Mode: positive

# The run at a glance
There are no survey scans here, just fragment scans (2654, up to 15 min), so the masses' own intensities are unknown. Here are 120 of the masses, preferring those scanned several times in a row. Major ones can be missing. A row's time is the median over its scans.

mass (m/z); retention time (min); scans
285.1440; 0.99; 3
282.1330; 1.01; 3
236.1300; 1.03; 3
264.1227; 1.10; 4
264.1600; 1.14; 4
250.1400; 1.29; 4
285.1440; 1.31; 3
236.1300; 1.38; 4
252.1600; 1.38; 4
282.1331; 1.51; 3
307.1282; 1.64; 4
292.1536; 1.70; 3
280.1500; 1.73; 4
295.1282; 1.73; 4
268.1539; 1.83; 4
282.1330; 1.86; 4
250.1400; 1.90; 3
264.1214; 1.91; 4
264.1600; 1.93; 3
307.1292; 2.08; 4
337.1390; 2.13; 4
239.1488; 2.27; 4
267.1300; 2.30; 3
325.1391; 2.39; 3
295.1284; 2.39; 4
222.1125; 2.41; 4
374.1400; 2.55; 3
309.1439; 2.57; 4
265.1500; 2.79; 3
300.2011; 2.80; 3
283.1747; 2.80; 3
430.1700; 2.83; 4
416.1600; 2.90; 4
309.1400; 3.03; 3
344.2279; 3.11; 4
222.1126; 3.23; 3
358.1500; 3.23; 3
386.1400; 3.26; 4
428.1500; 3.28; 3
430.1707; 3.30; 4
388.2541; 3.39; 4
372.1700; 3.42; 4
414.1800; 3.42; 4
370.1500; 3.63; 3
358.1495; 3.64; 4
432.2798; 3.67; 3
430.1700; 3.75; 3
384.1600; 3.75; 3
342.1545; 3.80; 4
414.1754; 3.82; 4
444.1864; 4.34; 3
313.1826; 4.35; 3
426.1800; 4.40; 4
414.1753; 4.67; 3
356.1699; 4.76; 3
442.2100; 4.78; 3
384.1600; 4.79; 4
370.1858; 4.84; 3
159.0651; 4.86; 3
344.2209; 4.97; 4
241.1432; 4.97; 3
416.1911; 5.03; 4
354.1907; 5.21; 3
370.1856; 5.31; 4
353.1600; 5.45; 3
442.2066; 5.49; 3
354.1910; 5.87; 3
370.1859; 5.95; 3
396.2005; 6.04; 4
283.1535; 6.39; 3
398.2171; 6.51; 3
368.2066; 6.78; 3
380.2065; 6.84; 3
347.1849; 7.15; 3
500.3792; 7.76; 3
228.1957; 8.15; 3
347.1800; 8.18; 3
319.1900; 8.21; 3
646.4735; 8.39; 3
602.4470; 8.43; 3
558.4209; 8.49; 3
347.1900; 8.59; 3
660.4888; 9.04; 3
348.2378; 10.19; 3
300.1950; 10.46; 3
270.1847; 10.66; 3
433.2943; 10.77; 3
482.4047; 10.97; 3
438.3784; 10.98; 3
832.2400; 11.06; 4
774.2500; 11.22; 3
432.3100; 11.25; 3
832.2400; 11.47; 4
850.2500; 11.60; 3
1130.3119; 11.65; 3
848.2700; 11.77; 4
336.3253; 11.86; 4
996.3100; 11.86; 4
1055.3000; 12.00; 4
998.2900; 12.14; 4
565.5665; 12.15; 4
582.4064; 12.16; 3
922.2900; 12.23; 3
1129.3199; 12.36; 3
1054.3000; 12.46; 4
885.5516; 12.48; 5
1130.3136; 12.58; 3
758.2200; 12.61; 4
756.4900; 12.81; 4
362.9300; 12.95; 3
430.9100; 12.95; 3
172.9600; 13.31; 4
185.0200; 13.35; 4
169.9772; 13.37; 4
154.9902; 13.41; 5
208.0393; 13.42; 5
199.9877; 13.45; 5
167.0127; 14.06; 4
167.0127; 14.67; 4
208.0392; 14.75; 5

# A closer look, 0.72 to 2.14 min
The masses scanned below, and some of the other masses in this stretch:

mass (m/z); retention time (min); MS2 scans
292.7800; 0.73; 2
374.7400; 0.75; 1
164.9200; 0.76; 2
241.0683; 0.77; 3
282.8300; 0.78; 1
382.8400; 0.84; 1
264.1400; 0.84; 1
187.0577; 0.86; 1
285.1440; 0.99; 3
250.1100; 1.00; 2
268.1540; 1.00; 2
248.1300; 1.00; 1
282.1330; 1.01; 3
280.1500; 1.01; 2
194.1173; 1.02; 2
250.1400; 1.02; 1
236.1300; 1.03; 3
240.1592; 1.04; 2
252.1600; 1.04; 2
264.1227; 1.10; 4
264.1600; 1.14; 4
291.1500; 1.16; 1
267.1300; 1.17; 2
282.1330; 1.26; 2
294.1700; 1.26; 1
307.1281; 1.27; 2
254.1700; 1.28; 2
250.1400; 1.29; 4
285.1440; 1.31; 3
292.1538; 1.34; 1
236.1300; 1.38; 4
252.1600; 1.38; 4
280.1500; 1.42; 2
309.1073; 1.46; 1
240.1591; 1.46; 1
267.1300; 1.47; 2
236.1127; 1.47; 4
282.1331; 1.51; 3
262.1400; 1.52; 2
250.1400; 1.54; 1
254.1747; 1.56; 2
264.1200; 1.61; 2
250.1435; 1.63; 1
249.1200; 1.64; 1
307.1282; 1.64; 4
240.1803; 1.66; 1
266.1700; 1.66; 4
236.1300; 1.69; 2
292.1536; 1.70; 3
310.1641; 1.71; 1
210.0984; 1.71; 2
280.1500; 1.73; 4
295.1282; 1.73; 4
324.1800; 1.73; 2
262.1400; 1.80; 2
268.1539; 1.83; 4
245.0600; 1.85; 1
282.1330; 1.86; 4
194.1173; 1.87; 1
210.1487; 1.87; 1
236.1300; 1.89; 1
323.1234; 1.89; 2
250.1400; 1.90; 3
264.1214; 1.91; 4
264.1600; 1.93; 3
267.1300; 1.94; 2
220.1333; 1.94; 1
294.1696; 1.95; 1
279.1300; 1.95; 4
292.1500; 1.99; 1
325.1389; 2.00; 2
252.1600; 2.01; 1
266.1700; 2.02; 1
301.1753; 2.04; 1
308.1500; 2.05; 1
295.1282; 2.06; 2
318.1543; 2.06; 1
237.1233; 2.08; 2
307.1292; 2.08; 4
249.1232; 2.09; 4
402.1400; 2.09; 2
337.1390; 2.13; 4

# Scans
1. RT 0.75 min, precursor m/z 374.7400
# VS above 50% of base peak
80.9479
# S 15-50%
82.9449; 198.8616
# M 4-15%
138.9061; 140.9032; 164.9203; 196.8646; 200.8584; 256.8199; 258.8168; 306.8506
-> Likely inorganic or metal-containing ion. (p = 0.80)

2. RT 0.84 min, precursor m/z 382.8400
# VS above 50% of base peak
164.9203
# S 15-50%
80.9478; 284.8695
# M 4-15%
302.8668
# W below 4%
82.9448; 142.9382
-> Likely inorganic or metal-containing ion. (p = 0.80)

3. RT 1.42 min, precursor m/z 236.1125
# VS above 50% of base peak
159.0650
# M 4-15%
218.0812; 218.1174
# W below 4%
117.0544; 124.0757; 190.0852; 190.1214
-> Likely triacetin, CC(=O)OCC(COC(C)=O)OC(C)=O (C9H14O6, [M+NH4]+). (p = 0.81).
Annotated peaks: 159.0650 C7H11O4+
Structure candidates for C9H14O6 [M+NH4]+, most likely first: triacetin, CC(=O)OCC(COC(C)=O)OC(C)=O, p=0.81; 1,1-diacetyloxypropan-2-yl acetate, CC(=O)OC(C)C(OC(C)=O)OC(C)=O, p=0.04; not listed, p=0.15

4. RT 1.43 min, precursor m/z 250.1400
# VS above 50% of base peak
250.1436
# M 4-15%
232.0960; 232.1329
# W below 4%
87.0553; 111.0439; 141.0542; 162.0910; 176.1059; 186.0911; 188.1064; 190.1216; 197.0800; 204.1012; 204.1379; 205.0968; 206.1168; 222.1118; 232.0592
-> Small ions: 111.0439 C6H7O2+, 87.0553 C3H7N2O+.

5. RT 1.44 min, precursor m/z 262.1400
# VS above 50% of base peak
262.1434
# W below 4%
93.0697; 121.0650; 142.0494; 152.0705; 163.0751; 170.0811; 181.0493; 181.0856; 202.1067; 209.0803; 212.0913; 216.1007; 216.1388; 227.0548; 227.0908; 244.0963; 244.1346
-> Small ions: 170.0811 C8H12NO3+, 152.0705 C8H10NO2+, 142.0494 C6H8NO3+, 121.0650 C8H9O+, 93.0697 C7H9+.

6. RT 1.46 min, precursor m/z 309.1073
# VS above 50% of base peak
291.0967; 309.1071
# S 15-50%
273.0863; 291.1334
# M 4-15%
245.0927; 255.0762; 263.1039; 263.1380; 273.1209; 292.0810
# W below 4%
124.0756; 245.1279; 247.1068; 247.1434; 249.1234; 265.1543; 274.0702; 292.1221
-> Ion C14H17N2O6+, likely [M+H]+ of C14H16N2O6; structure open. (p = 0.87).
Annotated peaks: 124.0756 C7H10NO+; 245.0927 C13H13N2O3+; 247.1068 C13H15N2O3+; 255.0762 C14H11N2O3+; 273.0863 C14H13N2O4+; 274.0702 C14H12NO5+; 291.0967 C14H15N2O5+; 292.0810 C14H14NO6+; 309.1071 C14H17N2O6+ precursor

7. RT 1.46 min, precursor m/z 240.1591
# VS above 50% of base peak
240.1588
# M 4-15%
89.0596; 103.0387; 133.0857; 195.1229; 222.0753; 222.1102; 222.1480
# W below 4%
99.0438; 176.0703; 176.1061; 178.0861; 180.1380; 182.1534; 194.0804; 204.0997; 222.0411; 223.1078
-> The ion is C13H22NO3+. This scan alone may not settle the call.

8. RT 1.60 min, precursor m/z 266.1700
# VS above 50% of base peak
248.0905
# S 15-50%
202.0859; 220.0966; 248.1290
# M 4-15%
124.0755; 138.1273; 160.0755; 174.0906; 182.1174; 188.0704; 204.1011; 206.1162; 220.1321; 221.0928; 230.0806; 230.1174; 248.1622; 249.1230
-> Small ions: 138.1273 C9H16N+.

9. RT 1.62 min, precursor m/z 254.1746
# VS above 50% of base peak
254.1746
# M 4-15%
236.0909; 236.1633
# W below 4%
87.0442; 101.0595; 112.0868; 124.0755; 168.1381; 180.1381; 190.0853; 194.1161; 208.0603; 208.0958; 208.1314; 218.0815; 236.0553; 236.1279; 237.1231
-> Tentative composition C14H24NO3+. This scan alone may not settle the call.

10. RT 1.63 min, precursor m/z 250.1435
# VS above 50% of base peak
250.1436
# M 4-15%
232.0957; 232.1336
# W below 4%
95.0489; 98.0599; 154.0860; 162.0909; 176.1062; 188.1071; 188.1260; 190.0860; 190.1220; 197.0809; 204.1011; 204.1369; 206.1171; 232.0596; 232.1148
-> Tentative composition C14H20NO3+. (p = 0.76).
Annotated peaks: 95.0489 C6H7O+; 98.0599 C5H8NO+; 154.0860 C8H12NO2+; 162.0909 C10H12NO+; 176.1062 C11H14NO+; 188.1071 C12H14NO+; 190.0860 C11H12NO2+; 190.1220 C12H16NO+; 204.1011 C12H14NO2+; 206.1171 C12H16NO2+; 232.1336 C14H18NO2+; 250.1436 C14H20NO3+ precursor

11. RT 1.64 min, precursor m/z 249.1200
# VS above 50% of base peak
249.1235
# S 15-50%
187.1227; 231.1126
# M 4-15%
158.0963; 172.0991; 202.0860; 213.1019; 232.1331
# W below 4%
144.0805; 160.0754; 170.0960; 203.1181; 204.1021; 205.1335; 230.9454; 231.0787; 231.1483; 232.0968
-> No annotation.

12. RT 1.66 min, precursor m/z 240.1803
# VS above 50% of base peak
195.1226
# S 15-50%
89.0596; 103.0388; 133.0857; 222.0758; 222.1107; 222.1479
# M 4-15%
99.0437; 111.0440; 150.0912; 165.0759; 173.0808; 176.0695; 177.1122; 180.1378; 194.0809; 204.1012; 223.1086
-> Ion C10H26NO5+, likely [M+NH4]+ of C10H22O5; structure open. This scan alone may not settle the call. (p = 0.85).
Annotated peaks: 89.0596 C4H9O2+; 99.0437 C5H7O2+; 103.0388 C4H7O3+; 111.0440 C6H7O2+; 177.1122 C8H17O4+; 195.1226 C8H19O5+

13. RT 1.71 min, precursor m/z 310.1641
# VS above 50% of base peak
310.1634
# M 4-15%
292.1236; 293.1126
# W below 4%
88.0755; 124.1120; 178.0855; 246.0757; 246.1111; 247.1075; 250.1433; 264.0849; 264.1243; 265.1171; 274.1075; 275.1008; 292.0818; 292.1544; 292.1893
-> Tentative composition C16H24NO5+.

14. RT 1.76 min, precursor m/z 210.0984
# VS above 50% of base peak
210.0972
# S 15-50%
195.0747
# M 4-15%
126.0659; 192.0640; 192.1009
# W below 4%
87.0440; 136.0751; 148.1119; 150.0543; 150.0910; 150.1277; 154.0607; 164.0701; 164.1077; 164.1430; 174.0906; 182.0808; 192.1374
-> Ion C8H12N5O2+, likely [M+H]+ of C8H11N5O2; structure open. (p = 0.86).
Annotated peaks: 87.0440 C4H7O2+; 126.0659 C5H8N3O+; 154.0607 C6H8N3O2+; 192.0640 C8H8N4O2+•; 195.0747 C7H9N5O2+•; 210.0972 C8H12N5O2+ precursor
Structure candidates for C8H11N5O2 [M+H]+, most likely first: 8-Aminocaffeine, Cn1c(=O)c2c(nc(N)n2C)n(C)c1=O, p=0.07; 8-hydroxy-6-imino-1,3,9-trimethylpurin-2-one, Cn1c(=N)c2nc(O)n(C)c2n(C)c1=O, p=0.05; 2-amino-6-methoxy-7,9-dimethylpurin-8-one, COc1nc(N)nc2c1n(C)c(=O)n2C, p=0.04; not listed, p=0.84

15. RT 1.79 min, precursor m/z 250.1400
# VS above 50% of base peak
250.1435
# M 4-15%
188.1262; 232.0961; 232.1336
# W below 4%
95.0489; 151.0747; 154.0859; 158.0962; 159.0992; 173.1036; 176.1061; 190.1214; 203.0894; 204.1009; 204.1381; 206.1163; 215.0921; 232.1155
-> Small ions: 154.0859 C8H12NO2+, 95.0489 C6H7O+.

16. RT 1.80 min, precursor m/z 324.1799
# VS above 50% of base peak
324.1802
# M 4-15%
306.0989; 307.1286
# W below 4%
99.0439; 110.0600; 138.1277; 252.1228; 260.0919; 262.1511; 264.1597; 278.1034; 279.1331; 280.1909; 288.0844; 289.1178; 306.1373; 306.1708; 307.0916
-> Likely metal adduct ion. (p = 0.57)

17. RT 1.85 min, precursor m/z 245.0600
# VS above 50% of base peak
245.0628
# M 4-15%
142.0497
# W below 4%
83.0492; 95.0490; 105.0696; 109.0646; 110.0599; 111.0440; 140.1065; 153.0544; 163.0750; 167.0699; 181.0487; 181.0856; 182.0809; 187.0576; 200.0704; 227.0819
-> Small ions: 153.0544 C8H9O3+, 142.0497 C6H8NO3+, 111.0440 C6H7O2+, 110.0599 C6H8NO+, 109.0646 C7H9O+, 105.0696 C8H9+, 95.0490 C6H7O+, 83.0492 C5H7O+.

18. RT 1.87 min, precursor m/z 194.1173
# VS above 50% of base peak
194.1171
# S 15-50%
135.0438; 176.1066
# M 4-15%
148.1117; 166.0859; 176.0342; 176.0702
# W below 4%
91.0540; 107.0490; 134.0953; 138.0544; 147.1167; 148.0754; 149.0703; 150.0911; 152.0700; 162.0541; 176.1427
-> Ion C11H16NO2+, likely [M+H]+ of C11H15NO2; structure open. (p = 0.88).
Annotated peaks: 91.0540 C7H7+; 107.0490 C7H7O+; 134.0953 C9H12N+; 135.0438 C8H7O2+; 138.0544 C7H8NO2+; 148.0754 C9H10NO+; 148.1117 C10H14N+; 150.0911 C9H12NO+; 152.0700 C8H10NO2+; 166.0859 C9H12NO2+; 176.1066 C11H14NO+; 194.1171 C11H16NO2+ precursor

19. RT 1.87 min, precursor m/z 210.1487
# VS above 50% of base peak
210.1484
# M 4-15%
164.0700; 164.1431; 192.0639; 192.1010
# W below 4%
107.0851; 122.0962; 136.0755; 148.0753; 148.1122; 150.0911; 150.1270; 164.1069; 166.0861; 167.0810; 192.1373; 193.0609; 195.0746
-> Ion C12H20NO2+, likely [M+H]+ of C12H19NO2; structure open.

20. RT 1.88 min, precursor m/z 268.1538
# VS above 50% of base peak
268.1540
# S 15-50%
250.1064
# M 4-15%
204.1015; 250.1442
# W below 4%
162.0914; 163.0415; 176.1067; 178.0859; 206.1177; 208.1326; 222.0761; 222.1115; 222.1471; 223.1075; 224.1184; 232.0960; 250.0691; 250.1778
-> The ion is C14H22NO4+.

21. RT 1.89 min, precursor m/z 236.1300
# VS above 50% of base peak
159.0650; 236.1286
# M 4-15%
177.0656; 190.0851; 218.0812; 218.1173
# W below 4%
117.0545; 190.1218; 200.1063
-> Ion C13H18NO3+, likely [M+H]+ of C13H17NO3; structure open.

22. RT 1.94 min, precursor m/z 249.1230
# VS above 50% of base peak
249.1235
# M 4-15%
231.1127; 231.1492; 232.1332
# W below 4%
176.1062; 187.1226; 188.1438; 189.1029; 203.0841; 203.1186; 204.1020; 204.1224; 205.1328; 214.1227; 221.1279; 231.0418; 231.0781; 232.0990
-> The ion is C13H17N2O3+.

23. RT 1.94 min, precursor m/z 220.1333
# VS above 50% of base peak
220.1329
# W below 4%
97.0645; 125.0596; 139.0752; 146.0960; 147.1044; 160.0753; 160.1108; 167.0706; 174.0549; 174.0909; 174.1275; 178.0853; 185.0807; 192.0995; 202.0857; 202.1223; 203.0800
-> Ion C13H18NO2+, likely [M+H]+ of C13H17NO2; structure open. (p = 0.83).
Annotated peaks: 97.0645 C6H9O+; 125.0596 C7H9O2+; 139.0752 C8H11O2+; 146.0960 C10H12N+; 147.1044 C10H13N+•; 160.0753 C10H10NO+; 160.1108 C11H14N+; 174.0909 C11H12NO+; 174.1275 C12H16N+; 178.0853 C10H12NO2+; 202.1223 C13H16NO+; 220.1329 C13H18NO2+ precursor

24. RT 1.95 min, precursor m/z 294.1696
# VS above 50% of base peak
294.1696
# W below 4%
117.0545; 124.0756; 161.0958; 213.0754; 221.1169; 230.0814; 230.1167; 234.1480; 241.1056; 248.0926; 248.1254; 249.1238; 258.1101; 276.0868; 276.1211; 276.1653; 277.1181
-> Tentative composition C16H24NO4+. (p = 0.66).
Annotated peaks: 117.0545 C5H9O3+; 124.0756 C7H10NO+; 161.0958 C11H13O+; 221.1169 C13H17O3+; 230.1167 C14H16NO2+; 234.1480 C14H20NO2+; 294.1696 C16H24NO4+ precursor

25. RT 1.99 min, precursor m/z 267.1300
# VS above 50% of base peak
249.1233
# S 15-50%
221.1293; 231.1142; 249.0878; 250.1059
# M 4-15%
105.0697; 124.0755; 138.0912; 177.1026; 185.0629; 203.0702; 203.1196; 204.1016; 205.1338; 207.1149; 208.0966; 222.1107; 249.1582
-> Probably not a sample metabolite as such: calcium adduct ion, CaC10H27O3S+. (p = 0.51)

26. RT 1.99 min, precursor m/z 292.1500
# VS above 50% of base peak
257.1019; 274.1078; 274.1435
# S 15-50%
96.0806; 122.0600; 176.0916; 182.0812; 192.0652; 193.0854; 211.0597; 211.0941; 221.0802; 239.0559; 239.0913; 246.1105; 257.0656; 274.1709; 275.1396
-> Small ions: 122.0600 C7H8NO+, 96.0806 C6H10N+.

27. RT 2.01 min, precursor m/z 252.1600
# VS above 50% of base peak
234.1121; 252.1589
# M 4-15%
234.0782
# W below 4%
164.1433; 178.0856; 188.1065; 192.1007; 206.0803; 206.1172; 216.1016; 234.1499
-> Tentative composition C14H22NO3+.

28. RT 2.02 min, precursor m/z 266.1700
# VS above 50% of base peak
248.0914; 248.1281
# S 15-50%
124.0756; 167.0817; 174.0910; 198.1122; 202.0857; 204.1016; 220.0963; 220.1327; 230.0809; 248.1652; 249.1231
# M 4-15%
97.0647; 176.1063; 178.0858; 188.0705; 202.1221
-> Unassigned.

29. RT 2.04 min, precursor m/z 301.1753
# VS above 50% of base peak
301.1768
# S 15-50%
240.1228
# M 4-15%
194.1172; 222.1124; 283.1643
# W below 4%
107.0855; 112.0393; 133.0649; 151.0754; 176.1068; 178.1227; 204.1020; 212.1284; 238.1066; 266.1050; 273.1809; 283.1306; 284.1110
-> Tentative composition C14H25N2O5+. The call may need more than this one scan. (p = 0.69).
Annotated peaks: 107.0855 C8H11+; 112.0393 C5H6NO2+; 133.0649 C9H9O+; 151.0754 C9H11O2+; 176.1068 C11H14NO+; 178.1227 C11H16NO+; 194.1172 C11H16NO2+; 204.1020 C12H14NO2+; 212.1284 C11H18NO3+; 222.1124 C12H16NO3+; 238.1066 C12H16NO4+; 240.1228 C12H18NO4+; 273.1809 C13H25N2O4+; 283.1643 C14H23N2O4+; 301.1768 C14H25N2O5+ precursor

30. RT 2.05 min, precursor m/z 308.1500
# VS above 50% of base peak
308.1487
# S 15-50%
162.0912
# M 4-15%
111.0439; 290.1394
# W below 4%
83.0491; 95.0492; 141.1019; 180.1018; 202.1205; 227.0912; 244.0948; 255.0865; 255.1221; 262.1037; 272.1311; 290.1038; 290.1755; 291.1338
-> Probably not a sample metabolite as such: calcium adduct ion, CaC13H27NO3Na+. (p = 0.53)

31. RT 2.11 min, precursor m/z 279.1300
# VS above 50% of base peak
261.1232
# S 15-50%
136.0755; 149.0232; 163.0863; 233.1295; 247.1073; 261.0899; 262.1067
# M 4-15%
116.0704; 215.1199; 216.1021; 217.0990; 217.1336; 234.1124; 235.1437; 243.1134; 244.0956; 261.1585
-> Small ions: 136.0755 C8H10NO+, 116.0704 C5H10NO2+.

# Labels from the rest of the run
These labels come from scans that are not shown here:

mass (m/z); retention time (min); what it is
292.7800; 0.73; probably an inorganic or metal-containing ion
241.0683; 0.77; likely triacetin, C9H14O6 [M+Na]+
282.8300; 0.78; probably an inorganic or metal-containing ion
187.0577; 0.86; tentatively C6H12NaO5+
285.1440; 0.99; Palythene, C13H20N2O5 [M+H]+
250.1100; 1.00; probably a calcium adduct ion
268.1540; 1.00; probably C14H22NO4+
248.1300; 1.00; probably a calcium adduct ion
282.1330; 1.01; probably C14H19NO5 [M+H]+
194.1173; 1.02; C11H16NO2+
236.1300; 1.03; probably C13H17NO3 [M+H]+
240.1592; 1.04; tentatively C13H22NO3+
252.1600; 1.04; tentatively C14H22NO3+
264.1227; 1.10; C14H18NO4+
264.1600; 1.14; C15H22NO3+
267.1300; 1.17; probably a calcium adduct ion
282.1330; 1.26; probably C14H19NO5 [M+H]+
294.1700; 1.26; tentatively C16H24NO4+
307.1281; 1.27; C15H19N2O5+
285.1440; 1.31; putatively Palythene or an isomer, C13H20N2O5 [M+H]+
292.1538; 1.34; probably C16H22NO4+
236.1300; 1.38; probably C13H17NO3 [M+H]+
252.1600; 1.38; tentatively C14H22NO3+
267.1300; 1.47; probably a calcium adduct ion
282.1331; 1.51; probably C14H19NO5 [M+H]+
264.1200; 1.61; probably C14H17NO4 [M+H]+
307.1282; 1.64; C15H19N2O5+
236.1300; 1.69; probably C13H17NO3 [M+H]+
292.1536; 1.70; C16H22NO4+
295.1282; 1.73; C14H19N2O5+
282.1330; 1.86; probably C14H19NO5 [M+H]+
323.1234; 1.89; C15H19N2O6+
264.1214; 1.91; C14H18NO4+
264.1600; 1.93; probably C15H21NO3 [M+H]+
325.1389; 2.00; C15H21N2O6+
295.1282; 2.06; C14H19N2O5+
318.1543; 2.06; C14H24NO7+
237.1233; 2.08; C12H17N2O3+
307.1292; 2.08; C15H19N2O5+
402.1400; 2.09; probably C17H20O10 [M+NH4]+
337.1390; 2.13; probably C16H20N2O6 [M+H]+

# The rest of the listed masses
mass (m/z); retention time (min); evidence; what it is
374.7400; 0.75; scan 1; probably an inorganic or metal-containing ion
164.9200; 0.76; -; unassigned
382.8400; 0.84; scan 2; probably an inorganic or metal-containing ion
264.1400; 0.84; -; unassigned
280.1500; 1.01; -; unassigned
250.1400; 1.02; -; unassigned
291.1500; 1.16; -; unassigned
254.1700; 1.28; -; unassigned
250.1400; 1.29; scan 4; unassigned
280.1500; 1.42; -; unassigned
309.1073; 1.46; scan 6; probably C14H16N2O6 [M+H]+
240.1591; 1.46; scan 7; probably C13H22NO3+
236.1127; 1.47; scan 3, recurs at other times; likely triacetin, C9H14O6 [M+NH4]+ (perhaps background, or a peak's tail)
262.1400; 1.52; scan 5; unassigned
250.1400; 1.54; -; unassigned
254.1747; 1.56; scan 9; tentatively C14H24NO3+
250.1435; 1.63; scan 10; tentatively C14H20NO3+
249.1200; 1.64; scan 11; unassigned
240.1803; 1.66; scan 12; probably C10H22O5 [M+NH4]+
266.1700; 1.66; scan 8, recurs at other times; unassigned (perhaps background, or a peak's tail)
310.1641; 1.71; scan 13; tentatively C16H24NO5+
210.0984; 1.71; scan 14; probably C8H11N5O2 [M+H]+
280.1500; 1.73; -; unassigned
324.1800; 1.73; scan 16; probably a metal adduct ion
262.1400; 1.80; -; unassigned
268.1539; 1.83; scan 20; probably C14H22NO4+
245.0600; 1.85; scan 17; unassigned
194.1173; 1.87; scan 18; probably C11H15NO2 [M+H]+
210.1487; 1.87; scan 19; probably C12H19NO2 [M+H]+
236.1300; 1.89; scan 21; probably C13H17NO3 [M+H]+
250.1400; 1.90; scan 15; unassigned
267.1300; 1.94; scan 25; probably a calcium adduct ion
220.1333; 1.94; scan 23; probably C13H17NO2 [M+H]+
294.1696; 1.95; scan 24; tentatively C16H24NO4+
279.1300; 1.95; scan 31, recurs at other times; unassigned (perhaps background, or a peak's tail)
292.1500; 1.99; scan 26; unassigned
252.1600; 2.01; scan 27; tentatively C14H22NO3+
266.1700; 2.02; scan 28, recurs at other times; unassigned (perhaps background, or a peak's tail)
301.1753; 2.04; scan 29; tentatively C14H25N2O5+
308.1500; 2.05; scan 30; probably a calcium adduct ion
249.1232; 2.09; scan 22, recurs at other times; probably C13H17N2O3+ (perhaps background, or a peak's tail)